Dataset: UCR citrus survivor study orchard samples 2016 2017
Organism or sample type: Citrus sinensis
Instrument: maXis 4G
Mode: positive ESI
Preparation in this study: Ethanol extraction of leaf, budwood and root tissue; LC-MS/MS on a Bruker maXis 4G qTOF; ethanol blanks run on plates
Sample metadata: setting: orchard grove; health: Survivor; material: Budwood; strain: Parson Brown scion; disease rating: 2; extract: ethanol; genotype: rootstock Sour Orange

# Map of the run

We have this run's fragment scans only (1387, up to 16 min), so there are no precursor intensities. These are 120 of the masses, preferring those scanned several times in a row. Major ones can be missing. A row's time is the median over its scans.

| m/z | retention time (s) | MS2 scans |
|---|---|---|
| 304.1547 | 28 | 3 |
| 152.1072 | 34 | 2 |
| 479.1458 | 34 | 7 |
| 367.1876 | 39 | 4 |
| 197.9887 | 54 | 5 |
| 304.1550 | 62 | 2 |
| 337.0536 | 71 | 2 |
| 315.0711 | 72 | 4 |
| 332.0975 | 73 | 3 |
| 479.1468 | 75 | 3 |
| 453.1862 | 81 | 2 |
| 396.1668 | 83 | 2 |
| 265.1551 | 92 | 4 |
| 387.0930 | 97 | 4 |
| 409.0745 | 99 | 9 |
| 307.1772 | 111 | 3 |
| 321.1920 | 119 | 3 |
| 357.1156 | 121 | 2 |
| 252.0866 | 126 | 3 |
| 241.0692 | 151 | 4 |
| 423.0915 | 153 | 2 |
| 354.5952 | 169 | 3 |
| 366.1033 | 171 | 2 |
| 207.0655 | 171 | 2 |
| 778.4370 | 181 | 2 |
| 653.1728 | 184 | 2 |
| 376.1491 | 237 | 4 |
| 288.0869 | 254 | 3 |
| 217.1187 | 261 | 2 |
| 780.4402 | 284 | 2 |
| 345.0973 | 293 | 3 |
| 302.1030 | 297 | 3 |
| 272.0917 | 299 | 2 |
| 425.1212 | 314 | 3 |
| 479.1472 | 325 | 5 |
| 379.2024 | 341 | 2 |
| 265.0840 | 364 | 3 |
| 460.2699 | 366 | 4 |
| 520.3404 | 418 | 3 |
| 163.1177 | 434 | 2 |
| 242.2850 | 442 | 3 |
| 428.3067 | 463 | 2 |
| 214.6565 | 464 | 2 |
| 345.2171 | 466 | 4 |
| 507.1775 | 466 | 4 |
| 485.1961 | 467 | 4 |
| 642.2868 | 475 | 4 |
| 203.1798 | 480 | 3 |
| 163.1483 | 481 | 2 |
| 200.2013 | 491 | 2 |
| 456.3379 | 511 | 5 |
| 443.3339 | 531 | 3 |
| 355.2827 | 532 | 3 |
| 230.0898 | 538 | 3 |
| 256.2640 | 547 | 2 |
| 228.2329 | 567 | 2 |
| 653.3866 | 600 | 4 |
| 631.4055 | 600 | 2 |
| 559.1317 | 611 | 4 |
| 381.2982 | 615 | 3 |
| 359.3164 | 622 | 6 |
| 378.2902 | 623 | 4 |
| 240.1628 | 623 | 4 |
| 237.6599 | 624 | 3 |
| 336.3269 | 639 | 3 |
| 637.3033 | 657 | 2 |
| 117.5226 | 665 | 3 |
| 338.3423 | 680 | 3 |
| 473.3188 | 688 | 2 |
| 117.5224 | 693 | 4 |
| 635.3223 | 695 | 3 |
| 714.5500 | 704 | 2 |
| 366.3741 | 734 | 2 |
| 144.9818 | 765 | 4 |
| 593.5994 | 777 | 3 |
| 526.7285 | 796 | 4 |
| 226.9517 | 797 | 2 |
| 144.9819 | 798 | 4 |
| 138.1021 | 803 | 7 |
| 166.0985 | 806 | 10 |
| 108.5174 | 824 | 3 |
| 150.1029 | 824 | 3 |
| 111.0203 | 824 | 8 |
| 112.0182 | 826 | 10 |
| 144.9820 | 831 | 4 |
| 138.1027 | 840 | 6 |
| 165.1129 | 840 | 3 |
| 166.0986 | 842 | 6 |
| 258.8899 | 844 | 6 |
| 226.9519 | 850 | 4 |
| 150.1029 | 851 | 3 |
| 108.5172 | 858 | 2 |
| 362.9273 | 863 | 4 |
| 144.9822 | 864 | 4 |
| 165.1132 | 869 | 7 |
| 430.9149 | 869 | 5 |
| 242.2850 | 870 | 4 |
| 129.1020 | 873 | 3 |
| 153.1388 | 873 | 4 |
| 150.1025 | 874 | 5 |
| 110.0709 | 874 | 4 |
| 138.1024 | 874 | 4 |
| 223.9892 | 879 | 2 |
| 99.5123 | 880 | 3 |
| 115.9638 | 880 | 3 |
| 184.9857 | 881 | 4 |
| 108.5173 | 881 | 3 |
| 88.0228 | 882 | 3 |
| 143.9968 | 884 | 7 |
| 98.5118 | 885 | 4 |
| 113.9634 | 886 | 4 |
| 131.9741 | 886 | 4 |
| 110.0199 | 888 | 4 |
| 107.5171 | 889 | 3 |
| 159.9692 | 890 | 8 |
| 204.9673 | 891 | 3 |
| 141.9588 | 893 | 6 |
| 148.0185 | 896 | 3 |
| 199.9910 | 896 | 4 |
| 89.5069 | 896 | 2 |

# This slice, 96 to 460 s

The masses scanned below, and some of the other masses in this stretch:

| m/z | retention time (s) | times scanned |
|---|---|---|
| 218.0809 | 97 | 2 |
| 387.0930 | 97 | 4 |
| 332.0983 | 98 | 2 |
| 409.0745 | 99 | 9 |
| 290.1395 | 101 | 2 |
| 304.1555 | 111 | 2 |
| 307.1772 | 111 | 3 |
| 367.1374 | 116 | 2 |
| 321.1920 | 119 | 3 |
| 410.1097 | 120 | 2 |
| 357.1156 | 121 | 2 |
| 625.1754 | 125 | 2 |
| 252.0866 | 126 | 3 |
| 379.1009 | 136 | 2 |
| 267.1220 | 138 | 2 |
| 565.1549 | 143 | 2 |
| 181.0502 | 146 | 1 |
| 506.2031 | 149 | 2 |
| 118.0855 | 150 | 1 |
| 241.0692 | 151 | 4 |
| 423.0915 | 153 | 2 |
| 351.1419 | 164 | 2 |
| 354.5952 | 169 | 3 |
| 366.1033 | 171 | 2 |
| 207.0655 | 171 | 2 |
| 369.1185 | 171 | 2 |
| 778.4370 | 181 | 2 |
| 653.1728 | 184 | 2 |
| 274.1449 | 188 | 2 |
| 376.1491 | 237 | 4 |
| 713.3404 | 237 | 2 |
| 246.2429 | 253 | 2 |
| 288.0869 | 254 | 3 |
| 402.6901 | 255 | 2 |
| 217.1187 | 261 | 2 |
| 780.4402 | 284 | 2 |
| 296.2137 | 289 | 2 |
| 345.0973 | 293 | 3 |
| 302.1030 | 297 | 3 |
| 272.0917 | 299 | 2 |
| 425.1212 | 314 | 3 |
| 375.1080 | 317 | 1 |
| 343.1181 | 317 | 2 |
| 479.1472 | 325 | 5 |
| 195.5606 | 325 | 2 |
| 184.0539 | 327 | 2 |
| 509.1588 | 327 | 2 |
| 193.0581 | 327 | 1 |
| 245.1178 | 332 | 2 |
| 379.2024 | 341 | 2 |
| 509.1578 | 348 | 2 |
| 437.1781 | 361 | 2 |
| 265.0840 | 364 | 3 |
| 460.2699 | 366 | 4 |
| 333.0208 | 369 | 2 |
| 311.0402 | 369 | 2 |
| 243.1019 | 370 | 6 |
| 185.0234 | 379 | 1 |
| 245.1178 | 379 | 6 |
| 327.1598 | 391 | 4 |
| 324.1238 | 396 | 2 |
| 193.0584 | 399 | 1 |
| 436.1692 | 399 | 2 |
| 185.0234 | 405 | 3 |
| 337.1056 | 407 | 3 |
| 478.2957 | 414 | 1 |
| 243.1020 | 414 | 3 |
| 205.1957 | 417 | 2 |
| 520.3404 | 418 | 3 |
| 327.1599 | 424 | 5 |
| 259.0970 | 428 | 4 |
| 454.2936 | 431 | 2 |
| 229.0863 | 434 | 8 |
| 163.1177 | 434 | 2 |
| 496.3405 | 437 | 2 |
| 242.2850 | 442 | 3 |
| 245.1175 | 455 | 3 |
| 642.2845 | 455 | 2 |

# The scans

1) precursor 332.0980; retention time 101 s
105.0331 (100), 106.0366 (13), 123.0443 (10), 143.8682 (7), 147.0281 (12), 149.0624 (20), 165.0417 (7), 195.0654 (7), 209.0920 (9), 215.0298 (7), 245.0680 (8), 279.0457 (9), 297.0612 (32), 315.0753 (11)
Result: Best ion formula, uncertain: C13H18NO9+. This scan alone may not settle the call. Confidence 0.81.
Fragment ions:
  105.0331: C7H5O+
  123.0443: C7H7O2+
  147.0281: C5H7O5+
  195.0654: C10H11O4+
  297.0612: C13H13O8+ loss of H2O + NH3

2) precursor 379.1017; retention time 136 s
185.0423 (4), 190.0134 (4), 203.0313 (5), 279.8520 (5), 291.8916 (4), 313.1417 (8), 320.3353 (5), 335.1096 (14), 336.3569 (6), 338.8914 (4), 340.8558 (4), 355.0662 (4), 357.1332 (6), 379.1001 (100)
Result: Best ion formula, uncertain: C16H20NaO9+. Another ion of the same compound would help confirm this.

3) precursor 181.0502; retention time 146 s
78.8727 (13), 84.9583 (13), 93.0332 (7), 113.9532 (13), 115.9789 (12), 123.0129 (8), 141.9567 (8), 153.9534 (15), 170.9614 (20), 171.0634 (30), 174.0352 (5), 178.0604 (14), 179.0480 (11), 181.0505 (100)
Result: Best ion formula, uncertain: C9H9O4+. This scan alone may not settle the call. Some main peaks are unassigned, so the spectrum may be mixed.

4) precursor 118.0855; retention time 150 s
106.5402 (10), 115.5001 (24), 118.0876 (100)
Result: Best ion formula, uncertain: C5H12NO2+. This scan alone may not settle the call.

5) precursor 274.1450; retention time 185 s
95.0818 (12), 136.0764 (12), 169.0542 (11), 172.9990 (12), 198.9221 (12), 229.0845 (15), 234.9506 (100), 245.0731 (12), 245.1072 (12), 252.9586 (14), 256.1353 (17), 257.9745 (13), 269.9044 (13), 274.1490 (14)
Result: Composition C16H20NO3+; not identified further. This scan alone may not settle the call. Some main peaks are unassigned, so the spectrum may be mixed.

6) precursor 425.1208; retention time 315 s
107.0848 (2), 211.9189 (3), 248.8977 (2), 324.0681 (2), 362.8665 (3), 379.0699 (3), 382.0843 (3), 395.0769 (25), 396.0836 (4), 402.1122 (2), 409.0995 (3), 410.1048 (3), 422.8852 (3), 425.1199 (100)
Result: Best ion formula, uncertain: C21H22NaO8+.

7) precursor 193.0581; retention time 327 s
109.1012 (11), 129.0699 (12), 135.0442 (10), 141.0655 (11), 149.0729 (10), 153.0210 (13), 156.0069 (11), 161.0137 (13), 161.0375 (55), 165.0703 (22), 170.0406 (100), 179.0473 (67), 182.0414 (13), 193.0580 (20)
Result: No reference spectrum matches. No confident formula.

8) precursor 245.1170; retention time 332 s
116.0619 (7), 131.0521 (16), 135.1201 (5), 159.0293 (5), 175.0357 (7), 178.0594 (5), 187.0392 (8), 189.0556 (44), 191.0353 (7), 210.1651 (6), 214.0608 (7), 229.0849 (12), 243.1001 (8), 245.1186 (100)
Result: C15H17O3+; most likely C15H16O3 as [M+H]+. No structure assigned.

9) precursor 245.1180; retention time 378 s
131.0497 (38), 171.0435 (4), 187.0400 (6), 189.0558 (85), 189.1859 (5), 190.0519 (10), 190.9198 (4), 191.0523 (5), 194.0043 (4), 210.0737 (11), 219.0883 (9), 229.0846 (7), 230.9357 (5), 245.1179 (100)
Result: [M+H]+ of C15H16O3; best candidate, uncertain: Osthole, COc1ccc2ccc(=O)oc2c1CC=C(C)C. Confidence 0.56.
Fragment ions:
  131.0497: C9H7O+
  171.0435: C11H7O2+ loss of C4H10O
  187.0400: C11H7O3+ loss of C4H10
  189.0558: C11H9O3+ loss of C4H8
  229.0846: C14H13O3+ loss of CH4
  245.1179: precursor
Possible structures (probability):
  Osthole, COc1ccc2ccc(=O)oc2c1CC=C(C)C as [M+H]+, p=56%
  7-methoxy-8-pent-2-enylchromen-2-one, CCC=CCc1c(OC)ccc2ccc(=O)oc12 as [M+H]+, p=7%
  Osthol, COc1ccc2ccc(=O)oc2c1CCC(C)(C)O as [M+H-H2O]+, p=5%
  7-methoxy-8-(3-methylbut-3-enyl)chromen-2-one, C=C(C)CCc1c(OC)ccc2ccc(=O)oc12 as [M+H]+, p=4%
  other, p=28%

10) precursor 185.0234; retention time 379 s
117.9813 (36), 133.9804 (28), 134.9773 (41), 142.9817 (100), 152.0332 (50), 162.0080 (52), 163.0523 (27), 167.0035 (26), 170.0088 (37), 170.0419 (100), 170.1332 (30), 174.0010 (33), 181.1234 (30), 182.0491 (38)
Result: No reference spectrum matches. No confident formula.

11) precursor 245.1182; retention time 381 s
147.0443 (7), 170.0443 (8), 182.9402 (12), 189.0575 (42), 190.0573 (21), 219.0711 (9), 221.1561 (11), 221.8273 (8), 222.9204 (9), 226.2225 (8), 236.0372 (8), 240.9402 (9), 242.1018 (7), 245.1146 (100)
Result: Best ion formula, uncertain: C15H17O3+.

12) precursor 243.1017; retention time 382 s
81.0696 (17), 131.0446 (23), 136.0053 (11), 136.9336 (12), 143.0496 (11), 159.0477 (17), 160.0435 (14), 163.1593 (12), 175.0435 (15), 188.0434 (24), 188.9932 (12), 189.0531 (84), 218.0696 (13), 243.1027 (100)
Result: C15H15O3+; most likely C15H14O3 as [M+H]+. No structure assigned.

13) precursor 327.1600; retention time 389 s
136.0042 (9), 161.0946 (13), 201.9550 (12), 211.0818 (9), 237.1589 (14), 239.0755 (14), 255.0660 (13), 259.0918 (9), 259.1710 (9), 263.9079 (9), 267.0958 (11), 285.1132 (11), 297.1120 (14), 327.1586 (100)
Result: Best ion formula, uncertain: C20H23O4+.

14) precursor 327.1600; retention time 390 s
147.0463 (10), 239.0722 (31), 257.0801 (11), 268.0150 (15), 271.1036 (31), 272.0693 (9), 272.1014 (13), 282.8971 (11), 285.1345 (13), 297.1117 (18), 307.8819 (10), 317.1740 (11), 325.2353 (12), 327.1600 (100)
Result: Best ion formula, uncertain: C20H23O4+. This scan alone may not settle the call.

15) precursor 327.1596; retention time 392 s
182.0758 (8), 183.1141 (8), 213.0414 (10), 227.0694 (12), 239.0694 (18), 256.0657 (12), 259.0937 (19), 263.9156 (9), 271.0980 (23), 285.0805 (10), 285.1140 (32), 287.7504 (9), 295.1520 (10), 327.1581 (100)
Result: C20H23O4+; most likely C20H22O4 as [M+H]+. No structure assigned.

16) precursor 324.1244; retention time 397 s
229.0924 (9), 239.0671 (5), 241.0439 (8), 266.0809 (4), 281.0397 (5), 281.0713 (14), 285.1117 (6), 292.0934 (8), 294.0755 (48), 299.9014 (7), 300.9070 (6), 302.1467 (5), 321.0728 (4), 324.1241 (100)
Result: Best ion formula, uncertain: C19H18NO4+.

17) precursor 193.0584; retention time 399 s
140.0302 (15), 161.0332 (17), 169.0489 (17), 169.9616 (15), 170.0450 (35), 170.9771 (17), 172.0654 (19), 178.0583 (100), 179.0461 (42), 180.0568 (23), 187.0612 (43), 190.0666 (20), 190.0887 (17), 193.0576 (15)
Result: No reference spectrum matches. No confident formula. Mass differences fit CH4O to 161.0332.

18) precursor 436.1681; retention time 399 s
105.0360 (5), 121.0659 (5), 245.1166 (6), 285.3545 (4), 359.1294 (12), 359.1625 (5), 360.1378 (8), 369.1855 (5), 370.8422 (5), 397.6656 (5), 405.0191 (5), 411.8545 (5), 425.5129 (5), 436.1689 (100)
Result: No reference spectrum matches. Ranked ion formulas (unconfirmed): C24H26N3O3S+ 0.10.

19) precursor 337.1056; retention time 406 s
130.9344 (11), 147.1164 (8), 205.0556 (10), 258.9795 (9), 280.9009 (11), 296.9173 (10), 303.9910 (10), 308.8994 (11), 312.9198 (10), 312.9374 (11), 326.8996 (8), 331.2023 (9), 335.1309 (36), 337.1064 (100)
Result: Best ion formula, uncertain: C18H18NaO5+. Another ion of the same compound would help confirm this.

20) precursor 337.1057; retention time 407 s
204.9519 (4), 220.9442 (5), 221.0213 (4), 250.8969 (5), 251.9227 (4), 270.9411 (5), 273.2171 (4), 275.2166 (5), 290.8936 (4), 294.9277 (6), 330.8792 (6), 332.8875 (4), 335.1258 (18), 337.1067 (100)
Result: Best ion formula, uncertain: C18H18NaO5+. Another ion of the same compound would help confirm this.

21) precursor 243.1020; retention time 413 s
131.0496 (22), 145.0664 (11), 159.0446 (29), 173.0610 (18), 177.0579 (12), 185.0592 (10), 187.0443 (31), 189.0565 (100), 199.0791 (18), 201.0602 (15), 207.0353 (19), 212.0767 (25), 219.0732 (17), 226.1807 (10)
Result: Composition C15H15O3+; not identified further. This scan alone may not settle the call.

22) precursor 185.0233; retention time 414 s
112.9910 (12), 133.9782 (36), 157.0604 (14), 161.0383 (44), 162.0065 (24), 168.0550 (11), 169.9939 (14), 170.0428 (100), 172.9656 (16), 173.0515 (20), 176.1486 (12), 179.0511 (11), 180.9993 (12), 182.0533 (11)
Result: Best ion formula, uncertain: C11H5O3+. Another ion of the same compound would help confirm this. Some main peaks are unassigned, so the spectrum may be mixed.

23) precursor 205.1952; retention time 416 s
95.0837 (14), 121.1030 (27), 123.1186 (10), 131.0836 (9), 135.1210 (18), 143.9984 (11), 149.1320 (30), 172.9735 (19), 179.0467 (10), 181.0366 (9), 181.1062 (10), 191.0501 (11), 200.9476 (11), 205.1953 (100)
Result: Composition C15H25+; not identified further. Some main peaks are unassigned, so the spectrum may be mixed.

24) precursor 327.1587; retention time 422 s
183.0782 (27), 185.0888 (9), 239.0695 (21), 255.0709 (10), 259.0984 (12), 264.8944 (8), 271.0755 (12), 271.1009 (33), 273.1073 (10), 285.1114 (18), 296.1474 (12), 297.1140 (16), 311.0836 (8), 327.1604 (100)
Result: Best ion formula, uncertain: C20H23O4+.

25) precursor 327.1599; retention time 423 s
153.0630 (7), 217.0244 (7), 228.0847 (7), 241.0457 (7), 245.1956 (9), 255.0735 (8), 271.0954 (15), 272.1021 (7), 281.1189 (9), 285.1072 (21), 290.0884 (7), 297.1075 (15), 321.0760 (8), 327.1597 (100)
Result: Best ion formula, uncertain: C20H23O4+. This scan alone may not settle the call.

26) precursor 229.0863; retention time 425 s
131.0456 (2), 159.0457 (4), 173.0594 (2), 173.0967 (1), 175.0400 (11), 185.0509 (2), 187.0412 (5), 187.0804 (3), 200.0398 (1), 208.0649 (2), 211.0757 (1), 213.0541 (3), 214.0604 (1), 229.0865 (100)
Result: Composition C14H13O3+; not identified further.

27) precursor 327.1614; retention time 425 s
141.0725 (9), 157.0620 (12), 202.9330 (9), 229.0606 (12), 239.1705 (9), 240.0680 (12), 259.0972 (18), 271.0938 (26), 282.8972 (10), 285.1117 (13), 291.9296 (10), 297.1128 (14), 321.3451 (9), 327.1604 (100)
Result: Best ion formula, uncertain: C20H23O4+. This scan alone may not settle the call.

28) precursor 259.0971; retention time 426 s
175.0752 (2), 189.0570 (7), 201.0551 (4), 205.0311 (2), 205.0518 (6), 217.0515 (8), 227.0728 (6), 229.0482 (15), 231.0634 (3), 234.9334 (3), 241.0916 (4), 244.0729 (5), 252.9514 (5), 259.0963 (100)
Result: Composition C15H15O4+; not identified further.

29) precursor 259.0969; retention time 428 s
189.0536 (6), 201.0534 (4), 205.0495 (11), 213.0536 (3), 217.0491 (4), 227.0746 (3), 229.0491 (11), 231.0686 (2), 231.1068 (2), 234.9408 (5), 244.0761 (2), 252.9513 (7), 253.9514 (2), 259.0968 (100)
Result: Composition C15H15O4+; not identified further.

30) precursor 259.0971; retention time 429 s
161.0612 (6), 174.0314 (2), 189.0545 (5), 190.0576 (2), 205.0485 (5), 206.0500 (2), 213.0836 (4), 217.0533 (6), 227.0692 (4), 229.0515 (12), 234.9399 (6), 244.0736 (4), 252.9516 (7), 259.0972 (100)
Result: Composition C15H15O4+; not identified further.

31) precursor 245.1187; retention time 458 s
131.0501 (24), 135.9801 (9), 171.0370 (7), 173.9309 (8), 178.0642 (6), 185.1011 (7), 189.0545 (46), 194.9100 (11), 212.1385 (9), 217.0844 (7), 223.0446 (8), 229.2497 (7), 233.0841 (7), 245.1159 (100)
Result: [M+H]+ of C15H16O3; a weak lead is Osthole, COc1ccc2ccc(=O)oc2c1CC=C(C)C or something close to it.

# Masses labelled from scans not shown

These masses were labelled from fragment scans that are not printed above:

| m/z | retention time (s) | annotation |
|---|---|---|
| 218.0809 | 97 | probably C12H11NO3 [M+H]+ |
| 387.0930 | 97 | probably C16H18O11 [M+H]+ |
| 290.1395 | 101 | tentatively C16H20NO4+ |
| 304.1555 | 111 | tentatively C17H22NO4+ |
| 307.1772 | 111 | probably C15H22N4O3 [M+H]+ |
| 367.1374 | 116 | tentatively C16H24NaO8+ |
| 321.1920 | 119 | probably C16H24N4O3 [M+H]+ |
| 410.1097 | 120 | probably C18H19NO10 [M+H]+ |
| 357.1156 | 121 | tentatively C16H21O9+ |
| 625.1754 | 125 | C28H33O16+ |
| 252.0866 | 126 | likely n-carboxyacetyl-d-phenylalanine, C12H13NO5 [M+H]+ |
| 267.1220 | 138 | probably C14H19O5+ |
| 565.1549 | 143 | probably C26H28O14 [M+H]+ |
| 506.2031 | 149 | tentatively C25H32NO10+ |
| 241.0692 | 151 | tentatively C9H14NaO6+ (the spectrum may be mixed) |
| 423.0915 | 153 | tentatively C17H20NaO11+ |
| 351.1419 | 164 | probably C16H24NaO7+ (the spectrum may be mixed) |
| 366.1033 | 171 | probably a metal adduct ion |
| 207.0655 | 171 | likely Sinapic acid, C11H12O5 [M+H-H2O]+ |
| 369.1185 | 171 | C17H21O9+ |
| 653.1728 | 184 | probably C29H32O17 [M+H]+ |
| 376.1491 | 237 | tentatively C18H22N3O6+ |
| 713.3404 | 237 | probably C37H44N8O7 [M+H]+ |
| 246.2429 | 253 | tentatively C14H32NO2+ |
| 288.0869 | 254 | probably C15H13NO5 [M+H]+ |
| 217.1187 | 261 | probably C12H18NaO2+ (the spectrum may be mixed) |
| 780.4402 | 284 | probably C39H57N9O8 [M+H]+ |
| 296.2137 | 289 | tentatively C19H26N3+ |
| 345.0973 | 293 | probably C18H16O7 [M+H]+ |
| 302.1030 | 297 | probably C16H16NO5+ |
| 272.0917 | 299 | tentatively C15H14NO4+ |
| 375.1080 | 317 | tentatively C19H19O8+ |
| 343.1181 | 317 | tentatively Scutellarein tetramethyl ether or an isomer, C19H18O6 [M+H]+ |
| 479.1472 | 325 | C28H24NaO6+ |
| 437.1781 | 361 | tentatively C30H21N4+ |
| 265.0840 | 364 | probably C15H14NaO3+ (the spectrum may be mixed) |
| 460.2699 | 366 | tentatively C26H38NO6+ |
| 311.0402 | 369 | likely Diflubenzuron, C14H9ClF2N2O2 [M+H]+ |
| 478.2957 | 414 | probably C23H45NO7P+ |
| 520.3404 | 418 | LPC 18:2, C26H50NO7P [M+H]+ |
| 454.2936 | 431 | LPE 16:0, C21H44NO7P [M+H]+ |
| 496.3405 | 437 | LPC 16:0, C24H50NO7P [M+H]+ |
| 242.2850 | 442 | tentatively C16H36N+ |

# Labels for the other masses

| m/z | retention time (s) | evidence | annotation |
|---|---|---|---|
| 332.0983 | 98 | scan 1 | tentatively C13H18NO9+ |
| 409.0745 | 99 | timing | probably [M+Na]+ of the molecule that gives 387.0930 (C16H18O11) |
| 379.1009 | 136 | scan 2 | tentatively C16H20NaO9+ |
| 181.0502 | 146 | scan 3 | tentatively C9H9O4+ (the spectrum may be mixed) |
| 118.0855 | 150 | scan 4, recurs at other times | tentatively C5H12NO2+ (perhaps background, or a peak's tail) |
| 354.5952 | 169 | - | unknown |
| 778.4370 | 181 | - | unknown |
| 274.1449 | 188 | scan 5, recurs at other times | probably C16H20NO3+ (the spectrum may be mixed) (perhaps background, or a peak's tail) |
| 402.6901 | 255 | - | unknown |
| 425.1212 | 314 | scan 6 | tentatively C21H22NaO8+ |
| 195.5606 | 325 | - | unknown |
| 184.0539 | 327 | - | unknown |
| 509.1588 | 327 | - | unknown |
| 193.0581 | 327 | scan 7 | unknown |
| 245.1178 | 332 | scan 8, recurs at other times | probably C15H16O3 [M+H]+ (perhaps background, or a peak's tail) |
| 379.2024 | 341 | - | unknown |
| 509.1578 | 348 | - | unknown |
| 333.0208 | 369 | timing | probably [M+Na]+ of the molecule that gives 311.0402 (likely Diflubenzuron) |
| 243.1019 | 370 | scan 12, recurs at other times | probably C15H14O3 [M+H]+ (perhaps background, or a peak's tail) |
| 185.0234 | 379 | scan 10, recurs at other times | unknown (perhaps background, or a peak's tail) |
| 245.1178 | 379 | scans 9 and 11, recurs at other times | tentatively Osthole, C15H16O3 [M+H]+ (perhaps background, or a peak's tail) |
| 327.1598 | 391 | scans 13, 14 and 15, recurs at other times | probably C20H22O4 [M+H]+ (perhaps background, or a peak's tail) |
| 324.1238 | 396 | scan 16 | tentatively C19H18NO4+ |
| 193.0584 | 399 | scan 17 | unknown |
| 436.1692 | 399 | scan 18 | unknown |
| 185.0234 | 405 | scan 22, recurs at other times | tentatively C11H5O3+ (the spectrum may be mixed) (perhaps background, or a peak's tail) |
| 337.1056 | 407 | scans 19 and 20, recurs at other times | tentatively C18H18NaO5+ (perhaps background, or a peak's tail) |
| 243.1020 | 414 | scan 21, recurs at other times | probably C15H15O3+ (perhaps background, or a peak's tail) |
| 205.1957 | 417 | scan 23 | probably C15H25+ (the spectrum may be mixed) |
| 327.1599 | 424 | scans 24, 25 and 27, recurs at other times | tentatively C20H23O4+ (perhaps background, or a peak's tail) |
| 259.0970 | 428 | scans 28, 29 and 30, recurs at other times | probably C15H15O4+ (perhaps background, or a peak's tail) |
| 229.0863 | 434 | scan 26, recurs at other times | probably C14H13O3+ (perhaps background, or a peak's tail) |
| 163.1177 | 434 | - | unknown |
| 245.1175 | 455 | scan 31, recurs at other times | tentatively Osthole or an isomer, C15H16O3 [M+H]+ (perhaps background, or a peak's tail) |
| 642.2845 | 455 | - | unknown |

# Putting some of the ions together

- At 97 s, 2 masses probably come from one molecule, C16H18O11: 387.0930 [M+H]+ and 409.0745 [M+Na]+.
- At 369 s, 2 masses probably come from one molecule, likely Diflubenzuron (C14H9ClF2N2O2): 311.0402 [M+H]+ and 333.0208 [M+Na]+.